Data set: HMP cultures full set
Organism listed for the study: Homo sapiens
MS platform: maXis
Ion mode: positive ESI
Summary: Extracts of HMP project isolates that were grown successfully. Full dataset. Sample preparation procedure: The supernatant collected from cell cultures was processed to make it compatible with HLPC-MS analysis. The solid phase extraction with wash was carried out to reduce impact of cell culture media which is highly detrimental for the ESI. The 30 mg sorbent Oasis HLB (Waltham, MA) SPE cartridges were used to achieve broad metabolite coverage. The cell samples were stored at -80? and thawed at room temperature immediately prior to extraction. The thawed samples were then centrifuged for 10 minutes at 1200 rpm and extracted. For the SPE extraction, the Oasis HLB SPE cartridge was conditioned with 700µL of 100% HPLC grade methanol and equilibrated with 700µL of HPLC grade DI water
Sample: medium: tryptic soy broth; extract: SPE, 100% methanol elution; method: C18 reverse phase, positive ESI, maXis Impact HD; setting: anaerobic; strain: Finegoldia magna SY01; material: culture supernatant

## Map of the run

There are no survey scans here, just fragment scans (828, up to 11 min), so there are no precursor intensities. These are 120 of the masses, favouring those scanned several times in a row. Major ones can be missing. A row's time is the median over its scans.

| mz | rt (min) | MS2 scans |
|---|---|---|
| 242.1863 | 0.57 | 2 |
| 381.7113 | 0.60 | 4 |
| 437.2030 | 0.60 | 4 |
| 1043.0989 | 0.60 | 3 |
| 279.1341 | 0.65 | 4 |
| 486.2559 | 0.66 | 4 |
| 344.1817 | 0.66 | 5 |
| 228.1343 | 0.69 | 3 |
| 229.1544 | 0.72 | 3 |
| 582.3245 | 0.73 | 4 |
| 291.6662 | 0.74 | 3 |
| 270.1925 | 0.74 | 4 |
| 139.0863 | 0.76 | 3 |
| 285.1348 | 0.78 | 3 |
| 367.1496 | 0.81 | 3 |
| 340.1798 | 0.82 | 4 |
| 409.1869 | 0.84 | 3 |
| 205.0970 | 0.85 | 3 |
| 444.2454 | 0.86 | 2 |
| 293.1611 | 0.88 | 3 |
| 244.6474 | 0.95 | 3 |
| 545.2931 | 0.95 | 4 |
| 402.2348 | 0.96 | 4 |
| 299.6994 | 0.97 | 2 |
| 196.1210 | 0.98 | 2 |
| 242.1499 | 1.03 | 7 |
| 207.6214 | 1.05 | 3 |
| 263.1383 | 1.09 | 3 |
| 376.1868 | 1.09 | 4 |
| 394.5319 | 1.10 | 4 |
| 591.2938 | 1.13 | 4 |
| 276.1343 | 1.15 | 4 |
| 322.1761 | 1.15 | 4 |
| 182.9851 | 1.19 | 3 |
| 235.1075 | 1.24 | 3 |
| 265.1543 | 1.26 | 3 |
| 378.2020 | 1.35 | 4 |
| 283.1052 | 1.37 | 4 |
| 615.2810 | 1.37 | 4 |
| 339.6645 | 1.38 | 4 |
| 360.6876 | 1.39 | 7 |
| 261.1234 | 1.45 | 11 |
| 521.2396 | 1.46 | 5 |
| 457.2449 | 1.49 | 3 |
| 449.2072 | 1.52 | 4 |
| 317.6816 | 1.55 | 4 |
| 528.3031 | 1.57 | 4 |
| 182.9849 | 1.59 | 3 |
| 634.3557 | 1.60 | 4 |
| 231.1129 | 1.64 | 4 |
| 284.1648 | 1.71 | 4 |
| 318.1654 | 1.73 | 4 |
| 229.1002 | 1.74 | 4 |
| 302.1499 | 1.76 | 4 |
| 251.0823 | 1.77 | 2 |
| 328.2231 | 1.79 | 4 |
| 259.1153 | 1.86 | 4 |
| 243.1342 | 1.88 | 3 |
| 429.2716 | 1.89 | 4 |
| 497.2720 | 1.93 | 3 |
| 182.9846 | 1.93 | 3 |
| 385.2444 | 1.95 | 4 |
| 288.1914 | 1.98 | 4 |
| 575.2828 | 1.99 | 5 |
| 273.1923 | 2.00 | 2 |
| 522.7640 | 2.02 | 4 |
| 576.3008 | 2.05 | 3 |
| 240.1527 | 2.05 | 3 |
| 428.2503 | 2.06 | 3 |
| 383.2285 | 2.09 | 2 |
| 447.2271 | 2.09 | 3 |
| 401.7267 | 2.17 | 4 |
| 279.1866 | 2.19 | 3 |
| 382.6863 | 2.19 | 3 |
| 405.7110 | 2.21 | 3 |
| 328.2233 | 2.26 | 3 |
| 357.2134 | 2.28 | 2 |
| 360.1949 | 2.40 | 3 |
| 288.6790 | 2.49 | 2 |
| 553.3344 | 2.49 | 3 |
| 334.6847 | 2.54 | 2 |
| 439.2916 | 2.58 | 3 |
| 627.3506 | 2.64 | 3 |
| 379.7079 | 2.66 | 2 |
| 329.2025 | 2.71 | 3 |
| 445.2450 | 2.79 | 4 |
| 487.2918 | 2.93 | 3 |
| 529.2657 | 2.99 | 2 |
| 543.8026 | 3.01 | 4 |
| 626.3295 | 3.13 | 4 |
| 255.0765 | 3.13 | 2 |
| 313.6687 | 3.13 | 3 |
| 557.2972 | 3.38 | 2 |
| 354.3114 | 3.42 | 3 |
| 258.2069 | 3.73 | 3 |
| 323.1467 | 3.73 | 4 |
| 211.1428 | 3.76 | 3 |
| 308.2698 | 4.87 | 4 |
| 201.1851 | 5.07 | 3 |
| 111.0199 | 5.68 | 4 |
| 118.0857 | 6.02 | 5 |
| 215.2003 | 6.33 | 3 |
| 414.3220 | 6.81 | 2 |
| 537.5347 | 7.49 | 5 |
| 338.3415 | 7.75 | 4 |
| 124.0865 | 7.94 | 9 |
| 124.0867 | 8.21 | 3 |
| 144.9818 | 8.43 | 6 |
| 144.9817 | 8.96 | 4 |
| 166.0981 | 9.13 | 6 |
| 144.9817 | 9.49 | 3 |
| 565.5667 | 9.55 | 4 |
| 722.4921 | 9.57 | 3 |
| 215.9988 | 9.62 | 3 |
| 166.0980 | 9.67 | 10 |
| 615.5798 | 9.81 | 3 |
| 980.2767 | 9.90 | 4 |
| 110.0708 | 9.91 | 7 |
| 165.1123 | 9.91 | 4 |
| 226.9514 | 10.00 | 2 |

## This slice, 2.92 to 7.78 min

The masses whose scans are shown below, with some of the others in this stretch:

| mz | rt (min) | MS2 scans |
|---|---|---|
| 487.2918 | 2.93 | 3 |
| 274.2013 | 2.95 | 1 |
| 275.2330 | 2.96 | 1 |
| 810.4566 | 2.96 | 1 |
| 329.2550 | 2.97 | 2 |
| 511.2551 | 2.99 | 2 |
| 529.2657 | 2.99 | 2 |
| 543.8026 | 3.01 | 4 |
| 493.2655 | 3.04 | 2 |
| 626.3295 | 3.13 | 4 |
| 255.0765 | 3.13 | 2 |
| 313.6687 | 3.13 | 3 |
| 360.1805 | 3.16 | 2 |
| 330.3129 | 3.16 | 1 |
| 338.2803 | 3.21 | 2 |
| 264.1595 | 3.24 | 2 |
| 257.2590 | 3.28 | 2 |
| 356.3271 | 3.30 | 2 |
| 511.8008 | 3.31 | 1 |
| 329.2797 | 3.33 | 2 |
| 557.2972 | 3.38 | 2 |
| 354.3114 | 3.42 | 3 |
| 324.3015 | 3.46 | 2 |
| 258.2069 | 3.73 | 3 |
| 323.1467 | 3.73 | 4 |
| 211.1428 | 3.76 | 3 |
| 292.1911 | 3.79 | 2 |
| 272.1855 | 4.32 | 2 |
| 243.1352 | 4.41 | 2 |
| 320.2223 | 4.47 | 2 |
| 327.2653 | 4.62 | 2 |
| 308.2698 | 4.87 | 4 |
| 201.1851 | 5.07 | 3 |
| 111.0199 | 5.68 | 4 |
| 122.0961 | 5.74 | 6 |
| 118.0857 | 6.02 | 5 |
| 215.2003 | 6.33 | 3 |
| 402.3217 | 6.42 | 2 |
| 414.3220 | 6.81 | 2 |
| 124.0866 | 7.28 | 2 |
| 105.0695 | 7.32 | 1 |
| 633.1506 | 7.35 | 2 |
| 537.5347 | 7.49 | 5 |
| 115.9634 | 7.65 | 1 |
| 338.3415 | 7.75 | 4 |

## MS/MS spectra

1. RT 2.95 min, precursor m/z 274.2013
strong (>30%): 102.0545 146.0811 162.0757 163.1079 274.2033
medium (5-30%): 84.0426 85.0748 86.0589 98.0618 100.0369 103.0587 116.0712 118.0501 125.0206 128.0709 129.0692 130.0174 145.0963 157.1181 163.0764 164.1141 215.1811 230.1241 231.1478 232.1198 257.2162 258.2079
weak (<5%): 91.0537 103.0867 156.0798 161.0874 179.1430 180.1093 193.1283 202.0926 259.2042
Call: Likely formula C14H27NO4 ([M+H]+, ion C14H28NO4+).
Assigned peaks: 86.0589: C4H8NO+ | 91.0537: C7H7+ | 102.0545: C4H8NO2+ | 116.0712: C5H10NO2+ | 118.0501: C4H8NO3+ | 128.0709: C6H10NO2+ | 129.0692: C10H9+ | 146.0811: C6H12NO3+ | 162.0757: C6H12NO4+ | 179.1430: C12H19O+ | 274.2033: C14H28NO4+ (precursor)

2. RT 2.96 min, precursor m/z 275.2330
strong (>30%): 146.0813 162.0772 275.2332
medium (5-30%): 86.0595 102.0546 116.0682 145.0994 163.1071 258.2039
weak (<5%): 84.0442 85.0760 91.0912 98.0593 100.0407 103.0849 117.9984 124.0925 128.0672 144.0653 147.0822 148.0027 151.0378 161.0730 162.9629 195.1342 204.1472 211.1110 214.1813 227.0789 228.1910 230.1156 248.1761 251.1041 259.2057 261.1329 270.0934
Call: Likely formula C14H30N2O3 ([M+H]+, ion C14H31N2O3+).
Assigned peaks: 84.0442: C4H6NO+ | 85.0760: C4H9N2+ | 86.0595: C4H8NO+ | 98.0593: C5H8NO+ | 102.0546: C4H8NO2+ | 144.0653: C6H10NO3+ | 146.0813: C6H12NO3+ | 163.1071: C6H15N2O3+ | 258.2039: C14H28NO3+ | 275.2332: C14H31N2O3+ (precursor)

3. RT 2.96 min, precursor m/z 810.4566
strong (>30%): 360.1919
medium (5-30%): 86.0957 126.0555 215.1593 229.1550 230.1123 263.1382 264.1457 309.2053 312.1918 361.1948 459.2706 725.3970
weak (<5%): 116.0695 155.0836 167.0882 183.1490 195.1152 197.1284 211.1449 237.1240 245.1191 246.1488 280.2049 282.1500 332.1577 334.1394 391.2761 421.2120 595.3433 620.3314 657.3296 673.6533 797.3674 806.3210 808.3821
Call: Small ions: 126.0555 C6H8NO2+, 86.0957 C5H12N+.

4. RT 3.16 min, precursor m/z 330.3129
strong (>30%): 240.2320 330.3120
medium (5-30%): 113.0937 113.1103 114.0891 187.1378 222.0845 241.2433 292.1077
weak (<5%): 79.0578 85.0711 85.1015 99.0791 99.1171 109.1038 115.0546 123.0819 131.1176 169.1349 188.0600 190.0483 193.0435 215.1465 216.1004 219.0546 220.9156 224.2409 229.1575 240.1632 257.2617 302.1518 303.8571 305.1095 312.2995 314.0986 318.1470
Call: Small ions: 115.0546 C9H7+, 99.1171 C7H15+, 85.1015 C6H13+. Candidate ion formulas, none certain: C18H40N3O2+ 0.10.

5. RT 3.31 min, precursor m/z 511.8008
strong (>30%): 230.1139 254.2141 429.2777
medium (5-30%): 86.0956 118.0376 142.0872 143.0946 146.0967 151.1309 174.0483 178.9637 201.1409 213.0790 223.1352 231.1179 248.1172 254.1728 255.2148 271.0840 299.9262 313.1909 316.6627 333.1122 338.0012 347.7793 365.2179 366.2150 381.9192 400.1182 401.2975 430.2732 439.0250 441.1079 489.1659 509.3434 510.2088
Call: Small ions: 146.0967 C10H12N+, 86.0956 C5H12N+.

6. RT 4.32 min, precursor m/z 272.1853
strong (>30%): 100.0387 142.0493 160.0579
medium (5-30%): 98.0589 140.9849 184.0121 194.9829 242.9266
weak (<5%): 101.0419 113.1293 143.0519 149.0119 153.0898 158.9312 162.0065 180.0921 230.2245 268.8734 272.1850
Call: Likely formula C14H25NO4 ([M+H]+, ion C14H26NO4+). This scan alone may not settle the call.
Assigned peaks: 98.0589: C5H8NO+ | 100.0387: C4H6NO2+ | 142.0493: C6H8NO3+ | 153.0898: C9H13O2+ | 272.1850: C14H26NO4+ (precursor)

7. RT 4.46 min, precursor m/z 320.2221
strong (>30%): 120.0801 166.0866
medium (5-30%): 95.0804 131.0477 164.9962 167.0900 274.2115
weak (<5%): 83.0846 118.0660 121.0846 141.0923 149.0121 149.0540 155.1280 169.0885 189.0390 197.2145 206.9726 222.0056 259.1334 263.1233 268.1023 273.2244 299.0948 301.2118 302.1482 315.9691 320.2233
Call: Likely Phe-C10:0, CCCCCCCCCC(=O)NC(Cc1ccccc1)C(=O)O (C19H29NO3, [M+H]+).
Chance of each structure for C19H29NO3 [M+H]+: 0.74 Phe-C10:0, CCCCCCCCCC(=O)NC(Cc1ccccc1)C(=O)O | 0.26 not listed
Assigned peaks: 120.0801: C8H10N+ phenylalanine immonium | 131.0477: C9H7O+ | 166.0866: C9H12NO2+ (*NC(Cc1ccccc1)C(=O)O) | 320.2233: C19H30NO3+ (precursor)

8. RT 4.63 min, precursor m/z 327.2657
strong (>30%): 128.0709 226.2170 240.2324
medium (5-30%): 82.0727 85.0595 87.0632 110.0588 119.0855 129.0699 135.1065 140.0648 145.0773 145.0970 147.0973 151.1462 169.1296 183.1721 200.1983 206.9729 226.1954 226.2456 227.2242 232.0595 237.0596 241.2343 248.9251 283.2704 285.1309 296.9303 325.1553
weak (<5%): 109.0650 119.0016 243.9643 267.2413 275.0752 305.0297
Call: Likely formula C18H34N2O3 ([M+H]+, ion C18H35N2O3+). This scan alone may not settle the call.
Assigned peaks: 109.0650: C7H9O+ | 110.0588: C6H8NO+ | 119.0855: C9H11+ | 128.0709: C6H10NO2+ | 129.0699: C10H9+ | 145.0970: C6H13N2O2+ | 226.2170: C14H28NO+ | 240.2324: C15H30NO+ | 267.2413: C16H31N2O+

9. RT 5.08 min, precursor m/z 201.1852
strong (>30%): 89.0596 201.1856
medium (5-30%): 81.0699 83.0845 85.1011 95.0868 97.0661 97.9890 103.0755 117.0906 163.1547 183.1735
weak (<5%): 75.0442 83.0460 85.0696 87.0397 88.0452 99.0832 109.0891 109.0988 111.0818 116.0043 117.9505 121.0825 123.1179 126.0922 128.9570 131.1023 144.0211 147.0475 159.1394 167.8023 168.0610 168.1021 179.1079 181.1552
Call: [M+H]+ of C12H24O2; a weak lead is Dodecanoic acid, CCCCCCCCCCCC(=O)O or something close to it. This scan alone may not settle the call.
Assigned peaks: 75.0442: C3H7O2+ | 81.0699: C6H9+ | 83.0845: C6H11+ | 85.1011: C6H13+ | 103.0755: C5H11O2+ | 117.0906: C6H13O2+ | 183.1735: C12H23O+ | 201.1856: C12H25O2+ (precursor)

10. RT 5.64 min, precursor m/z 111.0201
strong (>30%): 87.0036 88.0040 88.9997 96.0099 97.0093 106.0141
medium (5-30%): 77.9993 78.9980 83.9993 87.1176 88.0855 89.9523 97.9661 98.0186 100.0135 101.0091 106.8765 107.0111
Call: Tentative composition C2H8O3P+. This scan alone may not settle the call. Some main peaks are unassigned, so the spectrum may be mixed.

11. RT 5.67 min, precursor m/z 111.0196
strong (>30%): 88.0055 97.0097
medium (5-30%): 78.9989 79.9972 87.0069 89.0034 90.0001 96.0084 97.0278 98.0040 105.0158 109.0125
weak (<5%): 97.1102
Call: Composition C2H8O3P+; not identified further. This scan alone may not settle the call. Some main peaks are unassigned, so the spectrum may be mixed.

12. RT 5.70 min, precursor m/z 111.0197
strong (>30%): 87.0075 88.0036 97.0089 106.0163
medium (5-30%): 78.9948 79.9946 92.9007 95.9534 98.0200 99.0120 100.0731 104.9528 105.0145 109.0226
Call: Composition C2H8O3P+; not identified further. This scan alone may not settle the call. Some main peaks are unassigned, so the spectrum may be mixed.

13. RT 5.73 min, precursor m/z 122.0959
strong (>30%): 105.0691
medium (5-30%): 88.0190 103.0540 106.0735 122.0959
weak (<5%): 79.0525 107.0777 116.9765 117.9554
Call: Composition C8H12N+; not identified further. This scan alone may not settle the call.
Assigned peaks: 105.0691: C8H9+ | 122.0959: C8H12N+ (precursor)

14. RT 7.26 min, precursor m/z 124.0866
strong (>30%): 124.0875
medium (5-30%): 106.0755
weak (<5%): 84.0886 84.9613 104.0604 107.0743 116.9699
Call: Likely formula C6H9N3 ([M+H]+, ion C6H10N3+).

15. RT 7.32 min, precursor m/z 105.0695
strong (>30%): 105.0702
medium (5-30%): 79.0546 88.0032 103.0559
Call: Composition C8H9+; not identified further. This scan alone may not settle the call.

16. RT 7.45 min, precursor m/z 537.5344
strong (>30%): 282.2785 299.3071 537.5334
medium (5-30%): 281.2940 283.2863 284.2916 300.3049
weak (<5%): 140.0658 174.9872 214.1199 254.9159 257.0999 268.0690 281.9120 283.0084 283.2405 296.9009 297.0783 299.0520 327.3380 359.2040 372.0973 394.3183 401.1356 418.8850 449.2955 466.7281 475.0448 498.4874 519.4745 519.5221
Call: [M+H]+ of C34H68N2O2; a weak lead is N-[2-(hexadecanoylamino)ethyl]hexadecanamide, CCCCCCCCCCCCCCCC(=O)NCCNC(=O)CCCCCCCCCCCCCCC or something close to it.
Assigned peaks: 281.2940: C18H37N2+ | 282.2785: C18H36NO+ | 299.3071: C18H39N2O+ | 537.5334: C34H69N2O2+ (precursor)

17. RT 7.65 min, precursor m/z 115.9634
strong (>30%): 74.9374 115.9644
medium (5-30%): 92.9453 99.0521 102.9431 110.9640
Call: Likely inorganic or metal-containing ion. This scan alone may not settle the call.

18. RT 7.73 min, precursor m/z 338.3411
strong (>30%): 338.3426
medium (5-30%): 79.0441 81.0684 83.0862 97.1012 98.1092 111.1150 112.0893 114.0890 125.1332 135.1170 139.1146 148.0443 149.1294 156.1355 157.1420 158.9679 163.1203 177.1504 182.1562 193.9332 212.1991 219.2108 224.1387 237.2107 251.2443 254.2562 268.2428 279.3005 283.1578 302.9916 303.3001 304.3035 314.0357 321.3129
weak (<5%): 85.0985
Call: Likely the lipid FA 22:1 amide (C22H43NO, [M+H]+).

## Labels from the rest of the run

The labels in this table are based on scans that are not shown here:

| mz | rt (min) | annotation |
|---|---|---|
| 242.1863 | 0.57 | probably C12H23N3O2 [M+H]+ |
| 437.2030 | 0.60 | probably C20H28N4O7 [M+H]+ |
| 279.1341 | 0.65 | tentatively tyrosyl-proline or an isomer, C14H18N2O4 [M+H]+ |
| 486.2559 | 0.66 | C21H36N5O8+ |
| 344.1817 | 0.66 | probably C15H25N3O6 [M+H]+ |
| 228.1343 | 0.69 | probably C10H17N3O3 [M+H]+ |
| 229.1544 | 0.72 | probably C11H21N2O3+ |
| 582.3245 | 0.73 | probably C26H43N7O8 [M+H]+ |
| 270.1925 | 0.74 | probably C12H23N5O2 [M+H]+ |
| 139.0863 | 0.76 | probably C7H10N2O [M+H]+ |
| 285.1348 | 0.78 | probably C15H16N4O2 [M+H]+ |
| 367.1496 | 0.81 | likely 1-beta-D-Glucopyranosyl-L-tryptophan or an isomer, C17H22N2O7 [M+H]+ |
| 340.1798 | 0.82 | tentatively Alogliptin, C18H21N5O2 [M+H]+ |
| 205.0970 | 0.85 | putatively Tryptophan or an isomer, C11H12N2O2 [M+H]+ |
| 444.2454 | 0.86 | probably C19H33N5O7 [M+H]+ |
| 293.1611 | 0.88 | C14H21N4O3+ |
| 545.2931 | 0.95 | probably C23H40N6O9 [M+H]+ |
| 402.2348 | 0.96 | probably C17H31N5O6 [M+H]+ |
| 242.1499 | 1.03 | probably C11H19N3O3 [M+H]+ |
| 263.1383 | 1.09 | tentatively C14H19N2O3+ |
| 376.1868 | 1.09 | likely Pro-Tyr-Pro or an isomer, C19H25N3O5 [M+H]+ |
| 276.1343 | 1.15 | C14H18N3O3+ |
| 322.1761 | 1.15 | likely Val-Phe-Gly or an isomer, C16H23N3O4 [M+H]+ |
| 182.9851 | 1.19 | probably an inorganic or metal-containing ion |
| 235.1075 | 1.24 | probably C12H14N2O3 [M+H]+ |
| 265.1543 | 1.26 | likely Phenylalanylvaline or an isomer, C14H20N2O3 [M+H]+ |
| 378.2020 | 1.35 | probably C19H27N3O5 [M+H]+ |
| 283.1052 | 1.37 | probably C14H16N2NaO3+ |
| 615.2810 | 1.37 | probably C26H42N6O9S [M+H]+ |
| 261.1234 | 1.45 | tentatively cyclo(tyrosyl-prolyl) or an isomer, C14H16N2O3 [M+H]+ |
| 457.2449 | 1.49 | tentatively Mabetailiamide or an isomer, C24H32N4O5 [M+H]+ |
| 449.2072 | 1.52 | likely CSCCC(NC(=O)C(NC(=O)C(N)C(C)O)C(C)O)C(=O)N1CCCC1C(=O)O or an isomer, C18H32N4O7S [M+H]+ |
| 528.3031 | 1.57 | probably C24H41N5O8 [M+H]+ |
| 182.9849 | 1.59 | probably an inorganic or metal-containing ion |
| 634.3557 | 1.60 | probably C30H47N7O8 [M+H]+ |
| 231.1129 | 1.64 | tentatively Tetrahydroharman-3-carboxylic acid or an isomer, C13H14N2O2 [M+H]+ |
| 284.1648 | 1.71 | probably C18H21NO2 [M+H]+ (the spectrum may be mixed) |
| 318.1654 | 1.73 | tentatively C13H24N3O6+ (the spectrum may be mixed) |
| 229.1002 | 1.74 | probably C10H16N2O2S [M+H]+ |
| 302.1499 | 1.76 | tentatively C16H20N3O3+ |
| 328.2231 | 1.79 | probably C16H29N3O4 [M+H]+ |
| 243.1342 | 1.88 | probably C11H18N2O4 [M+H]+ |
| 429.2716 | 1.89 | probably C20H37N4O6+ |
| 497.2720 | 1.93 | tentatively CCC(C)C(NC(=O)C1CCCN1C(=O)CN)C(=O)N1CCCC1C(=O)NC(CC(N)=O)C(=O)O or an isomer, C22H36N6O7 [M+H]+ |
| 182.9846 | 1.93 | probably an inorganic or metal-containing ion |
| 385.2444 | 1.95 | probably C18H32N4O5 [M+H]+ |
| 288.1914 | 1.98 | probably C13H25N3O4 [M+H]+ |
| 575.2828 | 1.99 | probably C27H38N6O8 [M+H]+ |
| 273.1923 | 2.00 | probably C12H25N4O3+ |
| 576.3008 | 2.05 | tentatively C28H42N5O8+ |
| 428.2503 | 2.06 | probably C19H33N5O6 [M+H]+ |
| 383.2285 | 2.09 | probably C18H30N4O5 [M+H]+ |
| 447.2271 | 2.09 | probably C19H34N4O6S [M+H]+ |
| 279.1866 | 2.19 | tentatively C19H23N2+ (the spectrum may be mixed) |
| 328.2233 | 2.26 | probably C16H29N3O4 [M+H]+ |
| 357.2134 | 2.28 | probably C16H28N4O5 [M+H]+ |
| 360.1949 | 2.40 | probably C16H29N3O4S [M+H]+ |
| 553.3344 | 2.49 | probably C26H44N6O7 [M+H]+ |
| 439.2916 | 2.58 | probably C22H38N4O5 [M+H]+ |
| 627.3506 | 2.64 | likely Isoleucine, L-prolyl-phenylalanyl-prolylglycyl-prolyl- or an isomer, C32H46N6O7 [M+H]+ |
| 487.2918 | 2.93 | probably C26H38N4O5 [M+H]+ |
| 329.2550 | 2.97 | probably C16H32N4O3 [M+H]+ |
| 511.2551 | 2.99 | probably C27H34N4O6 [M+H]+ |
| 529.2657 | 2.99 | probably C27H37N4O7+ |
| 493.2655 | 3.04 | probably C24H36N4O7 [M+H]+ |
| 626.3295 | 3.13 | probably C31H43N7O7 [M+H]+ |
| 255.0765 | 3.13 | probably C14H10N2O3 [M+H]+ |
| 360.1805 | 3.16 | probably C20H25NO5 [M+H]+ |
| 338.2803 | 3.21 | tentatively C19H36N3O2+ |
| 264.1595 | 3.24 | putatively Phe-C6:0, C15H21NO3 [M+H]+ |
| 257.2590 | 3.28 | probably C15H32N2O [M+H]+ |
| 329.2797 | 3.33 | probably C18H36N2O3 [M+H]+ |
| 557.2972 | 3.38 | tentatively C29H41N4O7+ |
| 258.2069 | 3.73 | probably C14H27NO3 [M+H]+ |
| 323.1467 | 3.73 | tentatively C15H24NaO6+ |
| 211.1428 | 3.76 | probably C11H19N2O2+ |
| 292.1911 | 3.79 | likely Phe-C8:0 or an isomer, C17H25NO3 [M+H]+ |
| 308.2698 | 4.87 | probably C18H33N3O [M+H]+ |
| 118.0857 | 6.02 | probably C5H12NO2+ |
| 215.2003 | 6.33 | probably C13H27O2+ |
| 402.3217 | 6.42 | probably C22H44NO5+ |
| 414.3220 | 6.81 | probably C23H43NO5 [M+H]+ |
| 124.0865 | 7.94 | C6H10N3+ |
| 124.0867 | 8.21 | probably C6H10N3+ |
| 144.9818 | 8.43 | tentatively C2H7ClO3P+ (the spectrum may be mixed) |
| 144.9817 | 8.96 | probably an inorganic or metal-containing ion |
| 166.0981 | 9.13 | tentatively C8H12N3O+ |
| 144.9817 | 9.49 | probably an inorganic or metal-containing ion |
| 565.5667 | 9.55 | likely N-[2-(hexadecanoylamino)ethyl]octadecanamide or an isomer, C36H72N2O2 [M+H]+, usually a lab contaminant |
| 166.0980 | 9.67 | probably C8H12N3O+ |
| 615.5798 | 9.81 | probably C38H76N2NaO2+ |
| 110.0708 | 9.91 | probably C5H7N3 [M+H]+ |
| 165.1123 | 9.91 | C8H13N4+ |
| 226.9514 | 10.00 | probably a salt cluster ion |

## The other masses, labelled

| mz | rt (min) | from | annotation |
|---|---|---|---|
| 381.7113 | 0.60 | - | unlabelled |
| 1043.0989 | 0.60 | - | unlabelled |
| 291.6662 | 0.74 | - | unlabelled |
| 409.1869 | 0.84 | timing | probably [2M+H]+ of the molecule that gives 205.0970 (putatively Tryptophan or an isomer) |
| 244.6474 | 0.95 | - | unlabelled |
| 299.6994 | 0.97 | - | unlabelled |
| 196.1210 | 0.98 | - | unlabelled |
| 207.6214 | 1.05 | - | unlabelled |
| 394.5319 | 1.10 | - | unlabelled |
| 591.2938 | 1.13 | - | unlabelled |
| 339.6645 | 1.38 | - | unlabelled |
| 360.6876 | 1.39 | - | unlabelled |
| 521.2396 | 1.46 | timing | probably [2M+H]+ of the molecule that gives 261.1234 (tentatively cyclo(tyrosyl-prolyl) or an isomer) |
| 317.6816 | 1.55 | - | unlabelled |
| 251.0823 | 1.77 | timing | probably [M+Na]+ of the molecule that gives 229.1002 (C10H16N2O2S) |
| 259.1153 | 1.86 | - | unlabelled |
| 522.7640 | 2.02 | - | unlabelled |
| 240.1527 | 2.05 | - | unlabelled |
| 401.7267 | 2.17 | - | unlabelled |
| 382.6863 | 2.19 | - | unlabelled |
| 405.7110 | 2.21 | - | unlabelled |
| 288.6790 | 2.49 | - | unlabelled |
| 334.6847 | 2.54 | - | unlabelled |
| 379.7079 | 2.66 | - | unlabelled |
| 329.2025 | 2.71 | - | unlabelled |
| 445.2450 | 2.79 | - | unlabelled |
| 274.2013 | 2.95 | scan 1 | probably C14H27NO4 [M+H]+ |
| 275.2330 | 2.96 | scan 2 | probably C14H30N2O3 [M+H]+ |
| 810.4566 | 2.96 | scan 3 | unlabelled |
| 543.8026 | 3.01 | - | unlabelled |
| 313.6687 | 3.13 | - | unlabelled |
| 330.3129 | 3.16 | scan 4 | unlabelled |
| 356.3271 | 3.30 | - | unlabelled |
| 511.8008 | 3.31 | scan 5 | unlabelled |
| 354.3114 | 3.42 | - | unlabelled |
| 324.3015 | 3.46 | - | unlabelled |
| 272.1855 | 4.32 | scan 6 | probably C14H25NO4 [M+H]+ |
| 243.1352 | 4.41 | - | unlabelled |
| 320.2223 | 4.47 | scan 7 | likely Phe-C10:0, C19H29NO3 [M+H]+ |
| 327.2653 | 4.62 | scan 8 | probably C18H34N2O3 [M+H]+ |
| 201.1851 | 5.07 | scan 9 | tentatively Dodecanoic acid or an isomer, C12H24O2 [M+H]+ |
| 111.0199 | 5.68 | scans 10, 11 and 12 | tentatively C2H8O3P+ (the spectrum may be mixed) |
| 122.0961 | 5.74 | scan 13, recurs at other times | probably C8H12N+ (perhaps background, or a peak's tail) |
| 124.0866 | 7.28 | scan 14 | probably C6H9N3 [M+H]+ |
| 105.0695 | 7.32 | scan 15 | probably C8H9+ |
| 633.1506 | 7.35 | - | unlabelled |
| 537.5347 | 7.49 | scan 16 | tentatively N-[2-(hexadecanoylamino)ethyl]hexadecanamide or an isomer, C34H68N2O2 [M+H]+, usually a lab contaminant |
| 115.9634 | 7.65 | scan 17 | probably an inorganic or metal-containing ion |
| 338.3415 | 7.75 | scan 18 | likely FA 22:1 amide, C22H43NO [M+H]+, usually a lab contaminant |
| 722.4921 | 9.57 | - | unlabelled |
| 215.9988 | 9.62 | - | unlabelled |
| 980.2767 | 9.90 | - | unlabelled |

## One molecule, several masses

- At 0.85 min, 2 masses probably come from one molecule, putatively Tryptophan or an isomer (C11H12N2O2): 205.0970 [M+H]+ and 409.1869 [2M+H]+.
- At 1.45 min, 2 masses probably come from one molecule, tentatively cyclo(tyrosyl-prolyl) or an isomer (C14H16N2O3): 261.1234 [M+H]+ and 521.2396 [2M+H]+.
- At 1.74 min, 2 masses probably come from one molecule, C10H16N2O2S: 229.1002 [M+H]+ and 251.0823 [M+Na]+.